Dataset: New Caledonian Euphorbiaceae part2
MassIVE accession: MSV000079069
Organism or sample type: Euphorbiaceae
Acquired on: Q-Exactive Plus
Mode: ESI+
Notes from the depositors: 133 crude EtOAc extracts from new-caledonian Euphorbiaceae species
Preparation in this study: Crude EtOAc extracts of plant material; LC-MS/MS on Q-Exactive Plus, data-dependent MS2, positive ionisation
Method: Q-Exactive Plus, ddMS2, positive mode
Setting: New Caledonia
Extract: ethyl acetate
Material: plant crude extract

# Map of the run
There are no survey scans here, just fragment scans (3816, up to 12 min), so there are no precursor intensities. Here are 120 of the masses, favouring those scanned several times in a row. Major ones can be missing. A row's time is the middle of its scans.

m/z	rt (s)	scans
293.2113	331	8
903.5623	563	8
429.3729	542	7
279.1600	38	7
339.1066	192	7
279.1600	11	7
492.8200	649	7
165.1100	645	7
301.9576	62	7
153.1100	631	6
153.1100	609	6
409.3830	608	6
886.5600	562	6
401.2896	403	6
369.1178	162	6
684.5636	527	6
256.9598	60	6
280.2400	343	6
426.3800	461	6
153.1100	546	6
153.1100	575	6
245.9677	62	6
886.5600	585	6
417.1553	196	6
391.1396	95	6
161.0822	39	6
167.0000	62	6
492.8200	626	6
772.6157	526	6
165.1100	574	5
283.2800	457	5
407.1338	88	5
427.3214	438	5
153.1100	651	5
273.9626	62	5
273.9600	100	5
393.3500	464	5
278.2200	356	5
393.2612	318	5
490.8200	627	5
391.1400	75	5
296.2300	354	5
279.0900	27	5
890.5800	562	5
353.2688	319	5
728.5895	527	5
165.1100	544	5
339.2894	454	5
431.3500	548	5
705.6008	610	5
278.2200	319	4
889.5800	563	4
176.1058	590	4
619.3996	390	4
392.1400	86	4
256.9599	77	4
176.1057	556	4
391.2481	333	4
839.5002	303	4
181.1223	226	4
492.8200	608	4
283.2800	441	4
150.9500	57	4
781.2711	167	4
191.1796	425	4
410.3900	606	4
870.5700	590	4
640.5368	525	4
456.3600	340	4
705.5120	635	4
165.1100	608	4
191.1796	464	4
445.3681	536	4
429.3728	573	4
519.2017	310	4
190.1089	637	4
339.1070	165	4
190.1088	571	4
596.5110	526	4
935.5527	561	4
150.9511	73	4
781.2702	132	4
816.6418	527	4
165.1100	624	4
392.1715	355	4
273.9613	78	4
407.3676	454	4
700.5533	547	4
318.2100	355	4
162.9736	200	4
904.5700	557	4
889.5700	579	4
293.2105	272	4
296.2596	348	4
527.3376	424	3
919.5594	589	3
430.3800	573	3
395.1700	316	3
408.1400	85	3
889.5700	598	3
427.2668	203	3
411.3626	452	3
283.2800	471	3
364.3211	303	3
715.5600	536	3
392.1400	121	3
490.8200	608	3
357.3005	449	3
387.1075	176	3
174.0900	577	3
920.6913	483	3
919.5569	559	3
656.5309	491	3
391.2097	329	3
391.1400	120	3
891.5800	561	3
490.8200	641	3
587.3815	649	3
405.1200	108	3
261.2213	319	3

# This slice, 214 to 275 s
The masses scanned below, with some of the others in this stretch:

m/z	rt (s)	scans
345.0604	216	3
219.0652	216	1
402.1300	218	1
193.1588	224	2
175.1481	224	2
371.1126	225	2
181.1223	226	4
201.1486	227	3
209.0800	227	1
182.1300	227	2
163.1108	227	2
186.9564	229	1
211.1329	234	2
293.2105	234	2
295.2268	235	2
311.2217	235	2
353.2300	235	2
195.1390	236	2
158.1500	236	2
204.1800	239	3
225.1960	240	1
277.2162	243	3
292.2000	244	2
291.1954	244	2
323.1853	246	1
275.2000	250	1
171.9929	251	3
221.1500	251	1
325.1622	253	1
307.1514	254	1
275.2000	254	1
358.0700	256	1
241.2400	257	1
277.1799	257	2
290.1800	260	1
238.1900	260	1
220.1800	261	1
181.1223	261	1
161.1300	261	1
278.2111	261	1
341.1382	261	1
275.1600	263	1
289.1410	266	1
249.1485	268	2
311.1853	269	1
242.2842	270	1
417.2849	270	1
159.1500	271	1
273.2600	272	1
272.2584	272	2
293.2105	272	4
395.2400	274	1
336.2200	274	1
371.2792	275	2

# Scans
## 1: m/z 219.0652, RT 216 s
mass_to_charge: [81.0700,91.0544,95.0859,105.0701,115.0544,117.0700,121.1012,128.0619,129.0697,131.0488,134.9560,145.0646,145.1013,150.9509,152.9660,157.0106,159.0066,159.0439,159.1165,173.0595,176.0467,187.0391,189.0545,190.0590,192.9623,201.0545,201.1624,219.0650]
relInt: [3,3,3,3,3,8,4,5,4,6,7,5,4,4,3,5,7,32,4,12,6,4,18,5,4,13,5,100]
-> By mass alone: 145.0646 C10H9O+, 129.0697 C10H9+, 117.0700 C9H9+, 115.0544 C9H7+, 105.0701 C8H9+, 91.0544 C7H7+, 81.0700 C6H9+. Formula: undetermined. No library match.

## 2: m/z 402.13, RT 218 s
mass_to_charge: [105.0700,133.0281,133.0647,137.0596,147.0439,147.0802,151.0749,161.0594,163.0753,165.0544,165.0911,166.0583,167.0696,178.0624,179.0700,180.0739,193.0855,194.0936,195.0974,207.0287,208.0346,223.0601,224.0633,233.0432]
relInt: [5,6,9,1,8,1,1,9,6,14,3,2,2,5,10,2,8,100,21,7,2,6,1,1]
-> By mass alone: 133.0647 C9H9O+, 105.0700 C8H9+. Formula: undetermined. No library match.

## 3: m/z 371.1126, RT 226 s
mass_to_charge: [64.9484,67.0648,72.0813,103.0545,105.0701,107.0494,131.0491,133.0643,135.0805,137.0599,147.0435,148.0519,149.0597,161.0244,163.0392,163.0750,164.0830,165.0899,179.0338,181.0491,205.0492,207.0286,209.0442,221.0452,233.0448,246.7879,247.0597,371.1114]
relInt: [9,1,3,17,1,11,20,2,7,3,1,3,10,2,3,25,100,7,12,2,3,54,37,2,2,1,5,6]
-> By mass alone: 135.0805 C9H11O+, 131.0491 C9H7O+, 107.0494 C7H7O+, 103.0545 C8H7+. Formula: undetermined. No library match.

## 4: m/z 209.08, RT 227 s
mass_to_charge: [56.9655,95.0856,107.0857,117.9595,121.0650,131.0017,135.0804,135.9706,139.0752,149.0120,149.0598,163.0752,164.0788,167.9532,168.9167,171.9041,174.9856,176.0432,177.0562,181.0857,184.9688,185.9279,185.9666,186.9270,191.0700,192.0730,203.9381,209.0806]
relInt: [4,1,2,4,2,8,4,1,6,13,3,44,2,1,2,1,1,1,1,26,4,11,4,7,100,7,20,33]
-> Formula: undetermined. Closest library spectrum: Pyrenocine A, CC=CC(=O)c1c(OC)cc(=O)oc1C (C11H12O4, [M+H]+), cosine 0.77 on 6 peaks; too weak to name it.

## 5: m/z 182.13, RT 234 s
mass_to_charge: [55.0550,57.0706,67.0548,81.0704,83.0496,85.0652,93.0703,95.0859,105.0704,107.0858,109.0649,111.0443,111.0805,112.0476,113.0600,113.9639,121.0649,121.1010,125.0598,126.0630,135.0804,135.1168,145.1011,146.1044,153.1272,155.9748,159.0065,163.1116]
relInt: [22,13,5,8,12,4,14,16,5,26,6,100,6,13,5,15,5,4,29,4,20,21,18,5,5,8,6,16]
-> By mass alone: 135.1168 C10H15+, 135.0804 C9H11O+, 125.0598 C7H9O2+, 113.0600 C6H9O2+, 111.0805 C7H11O+, 111.0443 C6H7O2+, 109.0649 C7H9O+, 107.0858 C8H11+, 105.0704 C8H9+, 95.0859 C7H11+, 93.0703 C7H9+, 83.0496 C5H7O+, 81.0704 C6H9+, 67.0548 C5H7+. Formula: undetermined. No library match.

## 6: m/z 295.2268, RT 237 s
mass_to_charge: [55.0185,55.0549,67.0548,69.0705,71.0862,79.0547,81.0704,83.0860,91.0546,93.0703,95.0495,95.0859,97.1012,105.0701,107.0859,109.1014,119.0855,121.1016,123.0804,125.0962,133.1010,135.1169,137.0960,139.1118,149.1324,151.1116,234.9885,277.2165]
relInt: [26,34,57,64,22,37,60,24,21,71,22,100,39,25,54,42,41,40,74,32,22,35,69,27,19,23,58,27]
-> [M+H]+ of C18H30O3. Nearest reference: FA 18:3;O; the fit is partial.
Assigned peaks: 55.0549 C4H7+; 67.0548 C5H7+; 69.0705 C5H9+; 71.0862 C5H11+; 79.0547 C6H7+; 81.0704 C6H9+; 83.0860 C6H11+; 91.0546 C7H7+; 93.0703 C7H9+; 95.0495 C6H7O+; 95.0859 C7H11+; 97.1012 C7H13+ loss of C11H18O3; 105.0701 C8H9+ loss of C10H22O3; 107.0859 C8H11+ loss of C10H20O3; 109.1014 C8H13+ loss of C10H18O3; 119.0855 C9H11+ loss of C9H20O3; 123.0804 C8H11O+ loss of C10H20O2; 125.0962 C8H13O+ loss of C10H18O2; 133.1010 C10H13+ loss of C8H18O3; 135.1169 C10H15+ loss of C8H16O3; 137.0960 C9H13O+ loss of C9H18O2; 149.1324 C11H17+ loss of C7H14O3; 151.1116 C10H15O+ loss of C8H16O2; 277.2165 C18H29O2+ loss of H2O

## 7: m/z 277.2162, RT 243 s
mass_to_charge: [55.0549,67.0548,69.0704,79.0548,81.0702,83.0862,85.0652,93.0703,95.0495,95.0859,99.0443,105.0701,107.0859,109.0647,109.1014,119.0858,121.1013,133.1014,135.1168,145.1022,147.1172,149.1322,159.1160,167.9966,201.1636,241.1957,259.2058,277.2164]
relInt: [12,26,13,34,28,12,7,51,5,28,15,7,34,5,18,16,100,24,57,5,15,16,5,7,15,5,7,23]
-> FA 18:3;O, C18H30O3, [M+H-H2O]+ (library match).
Assigned peaks: 55.0549 C4H7+; 67.0548 C5H7+; 69.0704 C5H9+; 79.0548 C6H7+ loss of C12H22O2; 81.0702 C6H9+ loss of C12H20O2; 83.0862 C6H11+ loss of C12H18O2; 85.0652 C5H9O+ loss of C13H20O; 93.0703 C7H9+ loss of C11H20O2; 95.0495 C6H7O+ loss of C12H22O; 95.0859 C7H11+ loss of C11H18O2; 105.0701 C8H9+ loss of C10H20O2; 107.0859 C8H11+ loss of C10H18O2; 109.0647 C7H9O+ loss of C11H20O; 109.1014 C8H13+ loss of C10H16O2; 119.0858 C9H11+ loss of C9H18O2; 133.1014 C10H13+ loss of C8H16O2; 135.1168 C10H15+ loss of C8H14O2; 145.1022 C11H13+ loss of C7H16O2; 147.1172 C11H15+ loss of C7H14O2; 149.1322 C11H17+ loss of C7H12O2; 277.2164 precursor

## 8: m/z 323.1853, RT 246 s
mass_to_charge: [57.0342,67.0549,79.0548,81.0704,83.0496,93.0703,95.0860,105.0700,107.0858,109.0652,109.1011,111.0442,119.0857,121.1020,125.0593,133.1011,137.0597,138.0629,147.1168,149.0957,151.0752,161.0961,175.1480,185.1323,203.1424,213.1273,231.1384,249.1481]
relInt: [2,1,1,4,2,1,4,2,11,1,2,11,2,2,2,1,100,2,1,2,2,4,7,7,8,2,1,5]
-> By mass alone: 111.0442 C6H7O2+, 107.0858 C8H11+. Formula: undetermined. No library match.

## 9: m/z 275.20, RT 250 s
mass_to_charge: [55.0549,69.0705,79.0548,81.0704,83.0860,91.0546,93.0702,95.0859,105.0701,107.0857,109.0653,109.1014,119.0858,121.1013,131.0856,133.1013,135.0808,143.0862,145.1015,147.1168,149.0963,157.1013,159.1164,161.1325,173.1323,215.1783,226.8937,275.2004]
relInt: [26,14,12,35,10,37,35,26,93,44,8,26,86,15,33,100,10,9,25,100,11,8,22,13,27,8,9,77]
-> FA 18:4;O, C18H28O3, [M+H-H2O]+ (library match).
Assigned peaks: 55.0549 C4H7+; 69.0705 C5H9+; 79.0548 C6H7+ loss of C12H20O2; 81.0704 C6H9+ loss of C12H18O2; 83.0860 C6H11+ loss of C12H16O2; 91.0546 C7H7+ loss of C11H20O2; 93.0702 C7H9+ loss of C11H18O2; 95.0859 C7H11+ loss of C11H16O2; 105.0701 C8H9+ loss of C10H18O2; 107.0857 C8H11+ loss of C10H16O2; 109.0653 C7H9O+ loss of C11H18O; 109.1014 C8H13+ loss of C10H14O2; 119.0858 C9H11+ loss of C9H16O2; 131.0856 C10H11+ loss of C8H16O2; 133.1013 C10H13+ loss of C8H14O2; 135.0808 C9H11O+ loss of C9H16O; 143.0862 C11H11+ loss of C7H16O2; 145.1015 C11H13+ loss of C7H14O2; 147.1168 C11H15+ loss of C7H12O2; 149.0963 C10H13O+ loss of C8H14O; 157.1013 C12H13+ loss of C6H14O2; 159.1164 C12H15+ loss of C6H12O2; 161.1325 C12H17+ loss of C6H10O2; 173.1323 C13H17+ loss of C5H10O2; 275.2004 precursor

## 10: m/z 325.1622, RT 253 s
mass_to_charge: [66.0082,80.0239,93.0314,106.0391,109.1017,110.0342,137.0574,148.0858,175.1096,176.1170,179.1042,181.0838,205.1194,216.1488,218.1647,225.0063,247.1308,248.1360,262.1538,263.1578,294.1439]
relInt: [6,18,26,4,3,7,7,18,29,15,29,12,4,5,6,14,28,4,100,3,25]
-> Formula: undetermined. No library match.

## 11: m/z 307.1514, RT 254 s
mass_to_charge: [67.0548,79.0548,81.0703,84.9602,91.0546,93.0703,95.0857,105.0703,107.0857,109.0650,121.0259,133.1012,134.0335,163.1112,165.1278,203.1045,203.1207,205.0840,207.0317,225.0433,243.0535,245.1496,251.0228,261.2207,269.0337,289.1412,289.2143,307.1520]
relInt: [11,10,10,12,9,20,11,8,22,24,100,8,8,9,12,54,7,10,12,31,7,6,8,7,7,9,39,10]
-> By mass alone: 165.1278 C11H17O+, 133.1012 C10H13+, 109.0650 C7H9O+, 107.0857 C8H11+, 105.0703 C8H9+, 95.0857 C7H11+, 93.0703 C7H9+, 91.0546 C7H7+, 81.0703 C6H9+, 79.0548 C6H7+, 67.0548 C5H7+. Formula: undetermined. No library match.

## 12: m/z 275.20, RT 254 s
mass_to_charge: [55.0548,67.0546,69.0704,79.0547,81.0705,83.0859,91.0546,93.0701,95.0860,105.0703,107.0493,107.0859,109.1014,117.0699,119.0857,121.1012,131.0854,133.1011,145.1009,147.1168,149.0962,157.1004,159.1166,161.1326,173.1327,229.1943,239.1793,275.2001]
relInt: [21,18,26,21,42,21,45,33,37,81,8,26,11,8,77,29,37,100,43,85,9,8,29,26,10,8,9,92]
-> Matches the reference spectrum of FA 18:4;O: C18H28O3, ion [M+H-H2O]+. Only the carbons, unsaturation and extra oxygens of the chain are known.
Assigned peaks: 55.0548 C4H7+; 67.0546 C5H7+; 69.0704 C5H9+; 79.0547 C6H7+ loss of C12H20O2; 81.0705 C6H9+ loss of C12H18O2; 83.0859 C6H11+ loss of C12H16O2; 91.0546 C7H7+ loss of C11H20O2; 93.0701 C7H9+ loss of C11H18O2; 95.0860 C7H11+ loss of C11H16O2; 105.0703 C8H9+ loss of C10H18O2; 107.0493 C7H7O+ loss of C11H20O; 107.0859 C8H11+ loss of C10H16O2; 109.1014 C8H13+ loss of C10H14O2; 117.0699 C9H9+ loss of C9H18O2; 119.0857 C9H11+ loss of C9H16O2; 131.0854 C10H11+ loss of C8H16O2; 133.1011 C10H13+ loss of C8H14O2; 145.1009 C11H13+ loss of C7H14O2; 147.1168 C11H15+ loss of C7H12O2; 149.0962 C10H13O+ loss of C8H14O; 159.1166 C12H15+ loss of C6H12O2; 161.1326 C12H17+ loss of C6H10O2; 173.1327 C13H17+ loss of C5H10O2; 275.2001 precursor

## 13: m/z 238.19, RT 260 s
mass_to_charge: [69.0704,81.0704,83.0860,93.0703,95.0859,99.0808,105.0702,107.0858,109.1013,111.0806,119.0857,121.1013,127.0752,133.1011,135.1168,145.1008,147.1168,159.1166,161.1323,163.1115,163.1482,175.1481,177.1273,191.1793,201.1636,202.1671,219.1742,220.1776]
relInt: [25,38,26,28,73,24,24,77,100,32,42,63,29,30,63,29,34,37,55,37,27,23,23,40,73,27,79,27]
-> By mass alone: 163.1482 C12H19+, 161.1323 C12H17+, 147.1168 C11H15+, 135.1168 C10H15+, 133.1011 C10H13+, 119.0857 C9H11+, 111.0806 C7H11O+, 109.1013 C8H13+, 107.0858 C8H11+, 105.0702 C8H9+, 99.0808 C6H11O+, 95.0859 C7H11+, 93.0703 C7H9+, 83.0860 C6H11+, 81.0704 C6H9+, 69.0704 C5H9+. Formula: undetermined. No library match.

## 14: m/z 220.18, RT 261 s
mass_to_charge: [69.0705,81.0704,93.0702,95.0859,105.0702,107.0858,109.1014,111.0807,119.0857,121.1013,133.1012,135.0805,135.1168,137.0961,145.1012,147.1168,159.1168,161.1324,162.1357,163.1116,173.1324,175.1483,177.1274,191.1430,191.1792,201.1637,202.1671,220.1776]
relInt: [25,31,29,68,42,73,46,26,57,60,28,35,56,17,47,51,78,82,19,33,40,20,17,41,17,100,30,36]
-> By mass alone: 173.1324 C13H17+, 161.1324 C12H17+, 159.1168 C12H15+, 147.1168 C11H15+, 145.1012 C11H13+, 135.1168 C10H15+, 133.1012 C10H13+, 119.0857 C9H11+, 109.1014 C8H13+, 107.0858 C8H11+, 105.0702 C8H9+, 95.0859 C7H11+, 93.0702 C7H9+, 81.0704 C6H9+, 69.0705 C5H9+. Formula: undetermined. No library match.

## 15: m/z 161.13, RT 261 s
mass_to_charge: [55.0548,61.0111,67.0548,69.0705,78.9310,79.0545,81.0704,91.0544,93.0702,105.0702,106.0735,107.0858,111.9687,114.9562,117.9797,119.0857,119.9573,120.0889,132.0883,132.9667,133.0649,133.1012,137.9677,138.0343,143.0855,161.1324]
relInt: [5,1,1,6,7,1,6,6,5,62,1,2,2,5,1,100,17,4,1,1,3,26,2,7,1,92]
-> By mass alone: 81.0704 C6H9+. Formula: undetermined. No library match.

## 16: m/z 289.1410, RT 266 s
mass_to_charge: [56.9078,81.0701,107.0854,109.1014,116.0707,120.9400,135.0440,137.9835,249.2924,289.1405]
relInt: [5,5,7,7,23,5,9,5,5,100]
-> By mass alone: 116.0707 C5H10NO2+, 109.1014 C8H13+, 107.0854 C8H11+, 81.0701 C6H9+. Formula: undetermined. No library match.

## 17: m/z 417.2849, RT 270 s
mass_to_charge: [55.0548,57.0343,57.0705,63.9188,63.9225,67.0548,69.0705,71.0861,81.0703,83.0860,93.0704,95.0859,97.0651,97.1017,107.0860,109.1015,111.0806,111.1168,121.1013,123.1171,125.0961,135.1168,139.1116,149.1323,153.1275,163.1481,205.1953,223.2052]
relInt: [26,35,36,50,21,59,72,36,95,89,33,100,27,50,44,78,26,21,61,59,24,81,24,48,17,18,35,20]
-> By mass alone: 163.1481 C12H19+, 153.1275 C10H17O+, 149.1323 C11H17+, 139.1116 C9H15O+, 135.1168 C10H15+, 125.0961 C8H13O+, 123.1171 C9H15+, 111.1168 C8H15+, 111.0806 C7H11O+, 109.1015 C8H13+, 107.0860 C8H11+, 97.1017 C7H13+, 97.0651 C6H9O+, 95.0859 C7H11+, 93.0704 C7H9+, 83.0860 C6H11+, 81.0703 C6H9+, 71.0861 C5H11+, 69.0705 C5H9+, 67.0548 C5H7+, 55.0548 C4H7+. Formula: undetermined. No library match.

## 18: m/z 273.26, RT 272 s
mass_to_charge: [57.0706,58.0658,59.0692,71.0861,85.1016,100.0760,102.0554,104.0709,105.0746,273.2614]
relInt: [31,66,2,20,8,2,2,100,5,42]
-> By mass alone: 85.1016 C6H13+, 71.0861 C5H11+. Formula: undetermined. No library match.

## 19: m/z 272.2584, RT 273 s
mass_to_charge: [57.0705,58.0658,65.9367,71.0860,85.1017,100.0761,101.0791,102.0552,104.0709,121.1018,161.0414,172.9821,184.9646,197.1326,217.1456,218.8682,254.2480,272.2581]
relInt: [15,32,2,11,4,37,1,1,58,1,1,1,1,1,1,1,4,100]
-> By mass alone: 104.0709 C4H10NO2+, 100.0761 C5H10NO+, 85.1017 C6H13+, 71.0860 C5H11+. Formula: undetermined. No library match.

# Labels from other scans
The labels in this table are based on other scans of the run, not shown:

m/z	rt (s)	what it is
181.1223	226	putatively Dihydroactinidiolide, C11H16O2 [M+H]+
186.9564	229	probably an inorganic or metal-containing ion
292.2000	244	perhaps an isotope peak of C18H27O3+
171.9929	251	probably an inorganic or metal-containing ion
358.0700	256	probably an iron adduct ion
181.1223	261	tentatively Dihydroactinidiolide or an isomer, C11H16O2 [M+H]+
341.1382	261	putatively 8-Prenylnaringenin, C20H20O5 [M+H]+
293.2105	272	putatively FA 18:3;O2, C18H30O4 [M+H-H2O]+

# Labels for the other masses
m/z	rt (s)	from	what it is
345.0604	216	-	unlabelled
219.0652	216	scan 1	unlabelled
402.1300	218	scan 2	unlabelled
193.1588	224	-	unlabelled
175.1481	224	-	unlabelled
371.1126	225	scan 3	unlabelled
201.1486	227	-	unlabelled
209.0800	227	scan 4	unlabelled
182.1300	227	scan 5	unlabelled
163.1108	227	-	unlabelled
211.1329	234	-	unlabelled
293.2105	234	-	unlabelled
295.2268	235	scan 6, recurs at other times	tentatively FA 18:3;O or an isomer, C18H30O3 [M+H]+ (perhaps background, or a peak's tail)
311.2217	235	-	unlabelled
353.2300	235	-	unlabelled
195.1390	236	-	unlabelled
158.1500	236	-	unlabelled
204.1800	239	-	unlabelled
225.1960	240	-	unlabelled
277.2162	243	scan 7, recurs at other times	putatively FA 18:3;O, C18H30O3 [M+H-H2O]+ (perhaps background, or a peak's tail)
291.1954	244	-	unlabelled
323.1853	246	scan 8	unlabelled
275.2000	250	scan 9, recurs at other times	putatively FA 18:4;O, C18H28O3 [M+H-H2O]+ (perhaps background, or a peak's tail)
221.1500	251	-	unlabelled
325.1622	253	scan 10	unlabelled
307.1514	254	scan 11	unlabelled
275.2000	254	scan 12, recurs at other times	putatively FA 18:4;O, C18H28O3 [M+H-H2O]+ (perhaps background, or a peak's tail)
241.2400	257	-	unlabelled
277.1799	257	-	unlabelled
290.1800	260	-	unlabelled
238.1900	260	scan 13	unlabelled
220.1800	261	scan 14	unlabelled
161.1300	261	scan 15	unlabelled
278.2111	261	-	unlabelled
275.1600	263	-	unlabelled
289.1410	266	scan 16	unlabelled
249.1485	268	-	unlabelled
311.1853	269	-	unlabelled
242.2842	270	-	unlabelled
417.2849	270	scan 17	unlabelled
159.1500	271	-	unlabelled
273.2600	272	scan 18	unlabelled
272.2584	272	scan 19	unlabelled
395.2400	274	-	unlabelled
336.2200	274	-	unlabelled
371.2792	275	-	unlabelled